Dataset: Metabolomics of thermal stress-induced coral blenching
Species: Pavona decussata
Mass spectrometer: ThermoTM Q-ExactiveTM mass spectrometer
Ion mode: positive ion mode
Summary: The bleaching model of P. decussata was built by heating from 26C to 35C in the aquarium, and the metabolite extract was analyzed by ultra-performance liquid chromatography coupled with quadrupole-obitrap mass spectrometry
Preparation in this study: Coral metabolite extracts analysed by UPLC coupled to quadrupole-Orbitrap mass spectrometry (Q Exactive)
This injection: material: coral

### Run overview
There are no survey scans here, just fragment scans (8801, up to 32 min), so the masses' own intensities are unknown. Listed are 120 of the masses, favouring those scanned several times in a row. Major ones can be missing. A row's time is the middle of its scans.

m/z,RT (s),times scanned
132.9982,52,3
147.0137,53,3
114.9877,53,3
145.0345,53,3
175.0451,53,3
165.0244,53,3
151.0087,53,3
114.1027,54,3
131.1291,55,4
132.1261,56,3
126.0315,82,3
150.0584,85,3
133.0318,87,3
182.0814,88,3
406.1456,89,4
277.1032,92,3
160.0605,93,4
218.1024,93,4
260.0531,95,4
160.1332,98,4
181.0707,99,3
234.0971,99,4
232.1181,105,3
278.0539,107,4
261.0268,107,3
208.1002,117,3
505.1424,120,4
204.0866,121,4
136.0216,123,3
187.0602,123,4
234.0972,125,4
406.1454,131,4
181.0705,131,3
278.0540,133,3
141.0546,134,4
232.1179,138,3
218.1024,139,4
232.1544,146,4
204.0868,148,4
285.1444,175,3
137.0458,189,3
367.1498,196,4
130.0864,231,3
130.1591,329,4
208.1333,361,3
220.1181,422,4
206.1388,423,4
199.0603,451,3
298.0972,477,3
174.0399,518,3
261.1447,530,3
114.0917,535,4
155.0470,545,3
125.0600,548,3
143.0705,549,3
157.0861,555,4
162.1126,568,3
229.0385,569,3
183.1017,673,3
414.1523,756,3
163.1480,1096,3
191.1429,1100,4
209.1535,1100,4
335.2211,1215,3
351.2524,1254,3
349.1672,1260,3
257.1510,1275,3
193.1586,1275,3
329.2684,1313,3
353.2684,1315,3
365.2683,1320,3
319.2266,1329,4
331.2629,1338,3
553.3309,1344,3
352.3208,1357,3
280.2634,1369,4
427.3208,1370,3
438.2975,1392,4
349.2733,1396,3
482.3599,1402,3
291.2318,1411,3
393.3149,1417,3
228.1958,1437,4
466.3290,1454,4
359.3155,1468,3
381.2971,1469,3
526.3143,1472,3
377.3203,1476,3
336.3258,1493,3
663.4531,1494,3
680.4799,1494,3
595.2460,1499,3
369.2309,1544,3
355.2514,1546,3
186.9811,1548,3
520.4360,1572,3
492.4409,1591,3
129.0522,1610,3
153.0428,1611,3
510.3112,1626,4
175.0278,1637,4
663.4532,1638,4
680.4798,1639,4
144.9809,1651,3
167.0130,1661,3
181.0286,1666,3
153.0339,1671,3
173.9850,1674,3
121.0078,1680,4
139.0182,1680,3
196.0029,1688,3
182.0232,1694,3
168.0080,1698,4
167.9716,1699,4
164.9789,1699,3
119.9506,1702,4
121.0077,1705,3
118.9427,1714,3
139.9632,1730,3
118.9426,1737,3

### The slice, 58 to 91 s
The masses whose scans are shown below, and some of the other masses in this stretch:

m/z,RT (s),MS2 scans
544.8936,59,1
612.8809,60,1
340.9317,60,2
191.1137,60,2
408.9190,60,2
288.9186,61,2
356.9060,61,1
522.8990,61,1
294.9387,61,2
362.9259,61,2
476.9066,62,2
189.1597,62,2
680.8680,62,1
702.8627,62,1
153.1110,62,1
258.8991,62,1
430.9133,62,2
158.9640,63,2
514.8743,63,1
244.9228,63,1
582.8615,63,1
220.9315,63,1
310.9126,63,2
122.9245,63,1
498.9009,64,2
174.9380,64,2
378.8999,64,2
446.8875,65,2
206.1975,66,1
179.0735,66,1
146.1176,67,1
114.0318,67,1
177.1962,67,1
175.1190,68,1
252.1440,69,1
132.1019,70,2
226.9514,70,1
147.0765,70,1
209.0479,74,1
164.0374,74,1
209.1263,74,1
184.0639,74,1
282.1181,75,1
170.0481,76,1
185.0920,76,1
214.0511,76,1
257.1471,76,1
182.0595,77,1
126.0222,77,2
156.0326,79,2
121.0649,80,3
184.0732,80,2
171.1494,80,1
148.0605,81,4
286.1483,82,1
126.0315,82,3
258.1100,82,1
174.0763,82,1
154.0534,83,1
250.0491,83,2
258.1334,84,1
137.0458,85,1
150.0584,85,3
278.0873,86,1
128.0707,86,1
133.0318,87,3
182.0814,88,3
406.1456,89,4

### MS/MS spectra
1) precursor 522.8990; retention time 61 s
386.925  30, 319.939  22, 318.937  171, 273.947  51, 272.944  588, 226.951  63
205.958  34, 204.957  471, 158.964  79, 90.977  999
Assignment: Reads as inorganic or metal-containing ion.

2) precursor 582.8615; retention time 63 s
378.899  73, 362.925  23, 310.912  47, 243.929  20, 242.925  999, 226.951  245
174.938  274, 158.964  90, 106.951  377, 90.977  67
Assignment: Reads as inorganic or metal-containing ion.

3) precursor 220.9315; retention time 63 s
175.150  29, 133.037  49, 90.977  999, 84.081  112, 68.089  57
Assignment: Reads as inorganic or metal-containing ion. A better scan would help confirm this.

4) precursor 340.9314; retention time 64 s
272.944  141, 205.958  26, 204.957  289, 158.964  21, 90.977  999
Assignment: Reads as inorganic or metal-containing ion.

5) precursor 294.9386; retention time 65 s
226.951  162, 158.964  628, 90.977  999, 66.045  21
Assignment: Reads as salt cluster ion.

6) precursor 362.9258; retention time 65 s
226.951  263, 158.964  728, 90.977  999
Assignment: Reads as salt cluster ion.

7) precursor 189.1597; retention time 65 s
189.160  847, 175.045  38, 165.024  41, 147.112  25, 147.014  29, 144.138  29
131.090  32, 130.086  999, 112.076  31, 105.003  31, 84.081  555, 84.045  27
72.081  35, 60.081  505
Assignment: [M+H]+, C9H20N2O2, C[N+](C)(C)CCCCC(N)C(=O)[O-], Nepsilon,nepsilon,nepsilon-trimethyllysine [level 2]. Class: Organic acids and derivatives > Carboxylic acids and derivatives.
Peak assignments:
189.160: precursor
144.138: C8H18NO+ (CH3NO lost)
130.086: C6H12NO2+ (C3H9N lost)
84.081: C5H10N+
60.081: C3H10N+ protonated trimethylamine

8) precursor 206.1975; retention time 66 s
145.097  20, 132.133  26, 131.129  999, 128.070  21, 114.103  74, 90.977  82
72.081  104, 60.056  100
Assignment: By mass alone: 131.129 C5H15N4+. Ranked ion formulas (unconfirmed): C8H24N5O+, score 0.16. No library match.

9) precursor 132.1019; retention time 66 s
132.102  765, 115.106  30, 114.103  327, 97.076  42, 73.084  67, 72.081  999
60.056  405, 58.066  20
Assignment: Ion formula C6H14NO2+; adduct and structure open.
Peak assignments:
132.102: precursor
72.081: C4H10N+ (C2H4O2 lost)

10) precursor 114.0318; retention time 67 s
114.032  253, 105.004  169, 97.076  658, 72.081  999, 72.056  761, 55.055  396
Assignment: No confident formula. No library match.

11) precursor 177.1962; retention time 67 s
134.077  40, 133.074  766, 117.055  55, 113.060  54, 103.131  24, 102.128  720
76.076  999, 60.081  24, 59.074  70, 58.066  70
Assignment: By mass alone: 102.128 C6H16N+, 76.076 C3H10NO+. No confident formula. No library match.

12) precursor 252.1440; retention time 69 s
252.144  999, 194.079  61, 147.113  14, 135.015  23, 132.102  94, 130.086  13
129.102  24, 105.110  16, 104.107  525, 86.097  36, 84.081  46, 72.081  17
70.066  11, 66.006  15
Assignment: Ion C10H22NO6+, likely [M]+ of C10H22NO6; structure open. A better scan would help confirm this.
Peak assignments:
252.144: precursor
132.102: C6H14NO2+
104.107: C5H14NO+
86.097: C5H12N+
84.081: C5H10N+
Ranked candidates for C10H22NO6 [M]+:
C[N+](C)(C)CCOC(=O)C(O)C(O)C(O)CO (in silico) 0.14
something else 0.86

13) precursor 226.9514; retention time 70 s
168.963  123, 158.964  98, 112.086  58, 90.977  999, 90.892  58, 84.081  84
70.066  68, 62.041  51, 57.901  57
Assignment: Reads as salt cluster ion.

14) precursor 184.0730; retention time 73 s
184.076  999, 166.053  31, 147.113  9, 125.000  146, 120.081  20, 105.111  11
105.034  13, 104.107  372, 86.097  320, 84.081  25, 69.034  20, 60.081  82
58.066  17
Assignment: Losses from the precursor: C3H9N to 125.000, HPO3 to 104.107, H3PO4 to 86.097. By mass alone: 120.081 C8H10N+, 104.107 C5H14NO+, 86.097 C5H12N+, 84.081 C5H10N+, 69.034 C4H5O+, 60.081 C3H10N+. Ranked ion formulas (unconfirmed): C5H15NO4P+, score 0.38. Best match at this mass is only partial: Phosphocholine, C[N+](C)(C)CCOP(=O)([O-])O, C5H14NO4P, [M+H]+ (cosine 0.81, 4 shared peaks).

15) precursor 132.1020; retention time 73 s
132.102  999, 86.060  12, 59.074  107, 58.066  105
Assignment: Ion formula C6H14NO2+; adduct and structure open.
Peak assignments:
132.102: precursor
86.060: C4H8NO+ (C2H6O lost)
58.066: C3H8N+ (C3H6O2 lost)
Ranked candidates for C6H14NO2 [M]+:
2-hydroxy-4,4-dimethylmorpholin-4-ium, C[N+]1(C)CCOC(O)C1 0.24
something else 0.76

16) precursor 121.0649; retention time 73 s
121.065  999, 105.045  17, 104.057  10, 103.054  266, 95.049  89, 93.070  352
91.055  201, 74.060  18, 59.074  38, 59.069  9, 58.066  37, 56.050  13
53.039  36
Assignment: Ion formula C8H9O+; adduct and structure open.
Peak assignments:
121.065: precursor
103.054: C8H7+ (H2O lost)
95.049: C6H7O+ (C2H2 lost)
93.070: C7H9+ (CO lost)
91.055: C7H7+ (CH2O lost)
53.039: C4H5+ (C4H4O lost)

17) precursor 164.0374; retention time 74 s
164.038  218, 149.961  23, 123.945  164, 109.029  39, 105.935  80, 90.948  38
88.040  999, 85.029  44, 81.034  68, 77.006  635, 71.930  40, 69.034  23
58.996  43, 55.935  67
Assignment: Ion formula C5H10NO3S+; adduct and structure open.
Peak assignments:
164.038: precursor
88.040: C3H6NO2+ (C2H4OS lost)
85.029: C4H5O2+ (CH5NOS lost)
81.034: C5H5O+
77.006: C2H5OS+ (C3H5NO2 lost)
58.996: C2H3S+

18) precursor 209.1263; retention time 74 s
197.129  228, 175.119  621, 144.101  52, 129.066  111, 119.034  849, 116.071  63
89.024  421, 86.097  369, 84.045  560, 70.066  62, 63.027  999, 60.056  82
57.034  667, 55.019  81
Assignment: By mass alone: 129.066 C5H9N2O2+, 116.071 C5H10NO2+, 86.097 C5H12N+, 84.045 C4H6NO+, 70.066 C4H8N+, 57.034 C3H5O+, 55.019 C3H3O+. No confident formula. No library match.

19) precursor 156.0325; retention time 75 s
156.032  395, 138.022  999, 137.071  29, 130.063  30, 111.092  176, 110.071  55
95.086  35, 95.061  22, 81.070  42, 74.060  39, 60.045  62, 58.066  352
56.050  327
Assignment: [M+H]+ of Cysteinolic acid (C3H9NO4S); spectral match. NC(CO)CS(=O)(=O)O. Compound class: Organic sulfonic acids and derivatives.
Peak assignments:
156.032: precursor
138.022: C3H8NO3S+ (H2O lost)
74.060: C3H8NO+ (H2O3S lost)
60.045: C2H6NO+ (CH4O3S lost)
58.066: C3H8N+ (H2O4S lost)
56.050: C3H6N+

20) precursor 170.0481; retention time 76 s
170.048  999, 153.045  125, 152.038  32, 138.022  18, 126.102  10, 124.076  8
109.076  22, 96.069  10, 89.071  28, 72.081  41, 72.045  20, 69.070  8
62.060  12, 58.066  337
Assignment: Ion C4H12NO4S+, likely [M+H]+ of C4H11NO4S; structure open. Likely class: Organic sulfonic acids and derivatives. A better scan would help confirm this.
Peak assignments:
170.048: precursor
152.038: C4H10NO3S+ (H2O lost)
138.022: C3H8NO3S+ (CH4O lost)
72.081: C4H10N+ (H2O4S lost)
72.045: C3H6NO+
58.066: C3H8N+
Ranked candidates for C4H11NO4S [M+H]+:
C[N+](C)([O-])CCS(=O)(=O)O (in silico) 0.14
something else 0.86

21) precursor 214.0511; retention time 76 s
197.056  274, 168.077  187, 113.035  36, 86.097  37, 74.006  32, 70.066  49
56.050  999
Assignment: By mass alone: 168.077 C7H10N3O2+, 56.050 C3H6N+. No confident formula. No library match.

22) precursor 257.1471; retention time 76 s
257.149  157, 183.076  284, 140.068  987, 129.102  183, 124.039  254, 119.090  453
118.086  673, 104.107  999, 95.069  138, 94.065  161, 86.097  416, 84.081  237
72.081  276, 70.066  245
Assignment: Ion formula probably C10H22N2NaO4+. A better scan would help confirm this.
Peak assignments:
257.149: precursor
140.068: C5H11NNaO2+
129.102: C6H13N2O+
124.039: C6H6NO2+
118.086: C5H12NO2+
104.107: C5H14NO+
94.065: C6H8N+
86.097: C5H12N+
84.081: C5H10N+
72.081: C4H10N+
70.066: C4H8N+

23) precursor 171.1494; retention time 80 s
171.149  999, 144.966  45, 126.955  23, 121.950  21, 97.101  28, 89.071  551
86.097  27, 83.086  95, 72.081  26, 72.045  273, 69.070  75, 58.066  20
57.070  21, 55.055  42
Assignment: Ion C9H19N2O+, likely [M+H]+ of C9H18N2O; structure open.
Peak assignments:
171.149: precursor
97.101: C7H13+ (C2H6N2O lost)
89.071: C3H9N2O+ (C6H10 lost)
86.097: C5H12N+ (C4H7NO lost)
83.086: C6H11+ (C3H8N2O lost)
72.081: C4H10N+ (C5H9NO lost)
72.045: C3H6NO+ (C6H13N lost)
69.070: C5H9+
55.055: C4H7+
Ranked candidates for C9H18N2O [M+H]+:
3-Cyclohexyl-1,1-dimethylurea, CN(C)C(=O)NC1CCCCC1 0.49
something else 0.51

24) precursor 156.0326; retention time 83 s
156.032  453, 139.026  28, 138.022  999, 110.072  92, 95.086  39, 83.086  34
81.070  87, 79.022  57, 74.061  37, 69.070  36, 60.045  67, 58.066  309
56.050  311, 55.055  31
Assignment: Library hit: Cysteinolic acid; C3H9NO4S; [M+H]+; NC(CO)CS(=O)(=O)O. Compound class: Organic acids and derivatives > Organic sulfonic acids and derivatives.
Peak assignments:
156.032: precursor
138.022: C3H8NO3S+ (H2O lost)
74.061: C3H8NO+ (H2O3S lost)
60.045: C2H6NO+ (CH4O3S lost)
58.066: C3H8N+ (H2O4S lost)
56.050: C3H6N+

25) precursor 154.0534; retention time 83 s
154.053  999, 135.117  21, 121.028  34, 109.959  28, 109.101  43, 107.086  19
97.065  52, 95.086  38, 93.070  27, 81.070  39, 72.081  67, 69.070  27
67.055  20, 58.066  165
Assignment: Ion formula probably C4H12NO3S+. This spectrum alone may not be enough to confirm it.

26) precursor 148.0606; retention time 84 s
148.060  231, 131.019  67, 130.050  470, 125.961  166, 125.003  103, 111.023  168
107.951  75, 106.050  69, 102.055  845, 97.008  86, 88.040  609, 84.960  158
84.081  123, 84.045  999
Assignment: Ion formula C5H10NO4+; adduct and structure open.
Peak assignments:
148.060: precursor
130.050: C5H8NO3+ (H2O lost)
106.050: C3H8NO3+ (C2H2O lost)
102.055: C4H8NO2+ (CH2O2 lost)
88.040: C3H6NO2+ (C2H4O2 lost)
84.045: C4H6NO+ (CH2O2 + H2O lost)

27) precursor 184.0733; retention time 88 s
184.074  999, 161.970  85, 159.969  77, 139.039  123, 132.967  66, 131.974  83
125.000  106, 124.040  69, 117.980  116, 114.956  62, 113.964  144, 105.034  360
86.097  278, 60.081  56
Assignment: Ion formula C5H15NO4P+; adduct and structure open.
Peak assignments:
184.074: precursor
125.000: C2H6O4P+ (C3H9N lost)
86.097: C5H12N+ (H3PO4 lost)
60.081: C3H10N+

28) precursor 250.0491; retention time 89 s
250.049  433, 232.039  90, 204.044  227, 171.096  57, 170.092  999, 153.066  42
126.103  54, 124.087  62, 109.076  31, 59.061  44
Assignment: Ion C7H12N3O5S+, likely [M+H]+ of C7H11N3O5S; structure open. Likely class: Carboxylic acids and derivatives.
Peak assignments:
250.049: precursor
232.039: C7H10N3O4S+ (H2O lost)
204.044: C6H10N3O3S+ (CH2O2 lost)
170.092: C7H12N3O2+ (SO3 lost)
153.066: C7H9N2O2+ (H3NO3S lost)
126.103: C6H12N3+
124.087: C6H10N3+
59.061: C2H7N2+
Ranked candidates for C7H11N3O5S [M+H]+:
Cn1cnc(CC(NS(=O)(=O)O)C(=O)O)c1 (in silico) 0.16
Cn1cncc1CC(NS(=O)(=O)O)C(=O)O (in silico) 0.05
something else 0.79

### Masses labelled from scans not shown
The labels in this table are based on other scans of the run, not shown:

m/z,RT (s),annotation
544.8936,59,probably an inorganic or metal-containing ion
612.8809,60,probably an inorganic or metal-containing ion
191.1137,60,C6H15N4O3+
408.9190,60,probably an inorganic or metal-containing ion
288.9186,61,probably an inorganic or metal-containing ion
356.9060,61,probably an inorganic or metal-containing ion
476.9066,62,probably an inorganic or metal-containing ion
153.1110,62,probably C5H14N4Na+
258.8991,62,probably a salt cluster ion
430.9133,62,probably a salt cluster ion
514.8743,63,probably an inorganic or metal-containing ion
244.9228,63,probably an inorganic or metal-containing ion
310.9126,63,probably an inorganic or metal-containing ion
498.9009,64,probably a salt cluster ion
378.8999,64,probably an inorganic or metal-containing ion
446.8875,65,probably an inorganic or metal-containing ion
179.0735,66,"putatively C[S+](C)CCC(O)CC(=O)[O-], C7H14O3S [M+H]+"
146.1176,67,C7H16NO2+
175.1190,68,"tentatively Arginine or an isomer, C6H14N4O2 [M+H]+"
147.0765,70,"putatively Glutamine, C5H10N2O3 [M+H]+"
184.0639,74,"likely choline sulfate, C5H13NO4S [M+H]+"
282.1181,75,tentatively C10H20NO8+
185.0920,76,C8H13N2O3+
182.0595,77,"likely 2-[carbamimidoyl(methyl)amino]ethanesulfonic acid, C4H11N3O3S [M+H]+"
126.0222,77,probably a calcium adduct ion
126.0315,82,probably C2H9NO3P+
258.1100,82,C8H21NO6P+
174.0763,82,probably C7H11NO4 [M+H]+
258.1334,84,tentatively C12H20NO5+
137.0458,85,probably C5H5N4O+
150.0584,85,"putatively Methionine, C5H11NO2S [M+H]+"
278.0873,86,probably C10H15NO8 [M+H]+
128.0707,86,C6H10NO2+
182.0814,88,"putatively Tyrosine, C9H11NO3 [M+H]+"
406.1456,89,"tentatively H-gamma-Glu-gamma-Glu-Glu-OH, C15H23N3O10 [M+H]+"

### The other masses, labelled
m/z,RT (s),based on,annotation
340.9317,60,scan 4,probably an inorganic or metal-containing ion
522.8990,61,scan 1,probably an inorganic or metal-containing ion
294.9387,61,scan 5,probably a salt cluster ion
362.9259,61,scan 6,probably a salt cluster ion
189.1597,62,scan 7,"putatively Nepsilon,nepsilon,nepsilon-trimethyllysine, C9H20N2O2 [M+H]+"
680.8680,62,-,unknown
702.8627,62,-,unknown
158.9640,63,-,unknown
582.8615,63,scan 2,probably an inorganic or metal-containing ion
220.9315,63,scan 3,probably an inorganic or metal-containing ion
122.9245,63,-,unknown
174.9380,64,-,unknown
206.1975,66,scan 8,unknown
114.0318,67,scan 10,unknown
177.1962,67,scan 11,unknown
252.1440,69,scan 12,probably C10H22NO6 [M]+
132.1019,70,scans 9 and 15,C6H14NO2+
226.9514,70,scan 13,probably a salt cluster ion
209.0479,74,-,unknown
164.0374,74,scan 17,C5H10NO3S+
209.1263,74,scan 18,unknown
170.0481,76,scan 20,probably C4H11NO4S [M+H]+
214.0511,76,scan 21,unknown
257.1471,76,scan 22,tentatively C10H22N2NaO4+
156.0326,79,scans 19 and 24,"putatively Cysteinolic acid, C3H9NO4S [M+H]+"
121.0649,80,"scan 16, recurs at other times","C8H9O+ (perhaps background, or a peak's tail)"
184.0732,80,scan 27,C5H15NO4P+
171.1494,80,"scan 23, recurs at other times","probably C9H18N2O [M+H]+ (perhaps background, or a peak's tail)"
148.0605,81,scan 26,C5H10NO4+
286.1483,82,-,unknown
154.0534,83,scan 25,tentatively C4H12NO3S+
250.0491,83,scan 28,probably C7H11N3O5S [M+H]+
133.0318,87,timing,probably [M+H-NH3]+ of the molecule that gives 150.0584 (putatively Methionine)

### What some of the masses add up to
- At 85 s, 2 masses probably come from one molecule, putatively Methionine (C5H11NO2S): 150.0584 [M+H]+ and 133.0318 [M+H-NH3]+.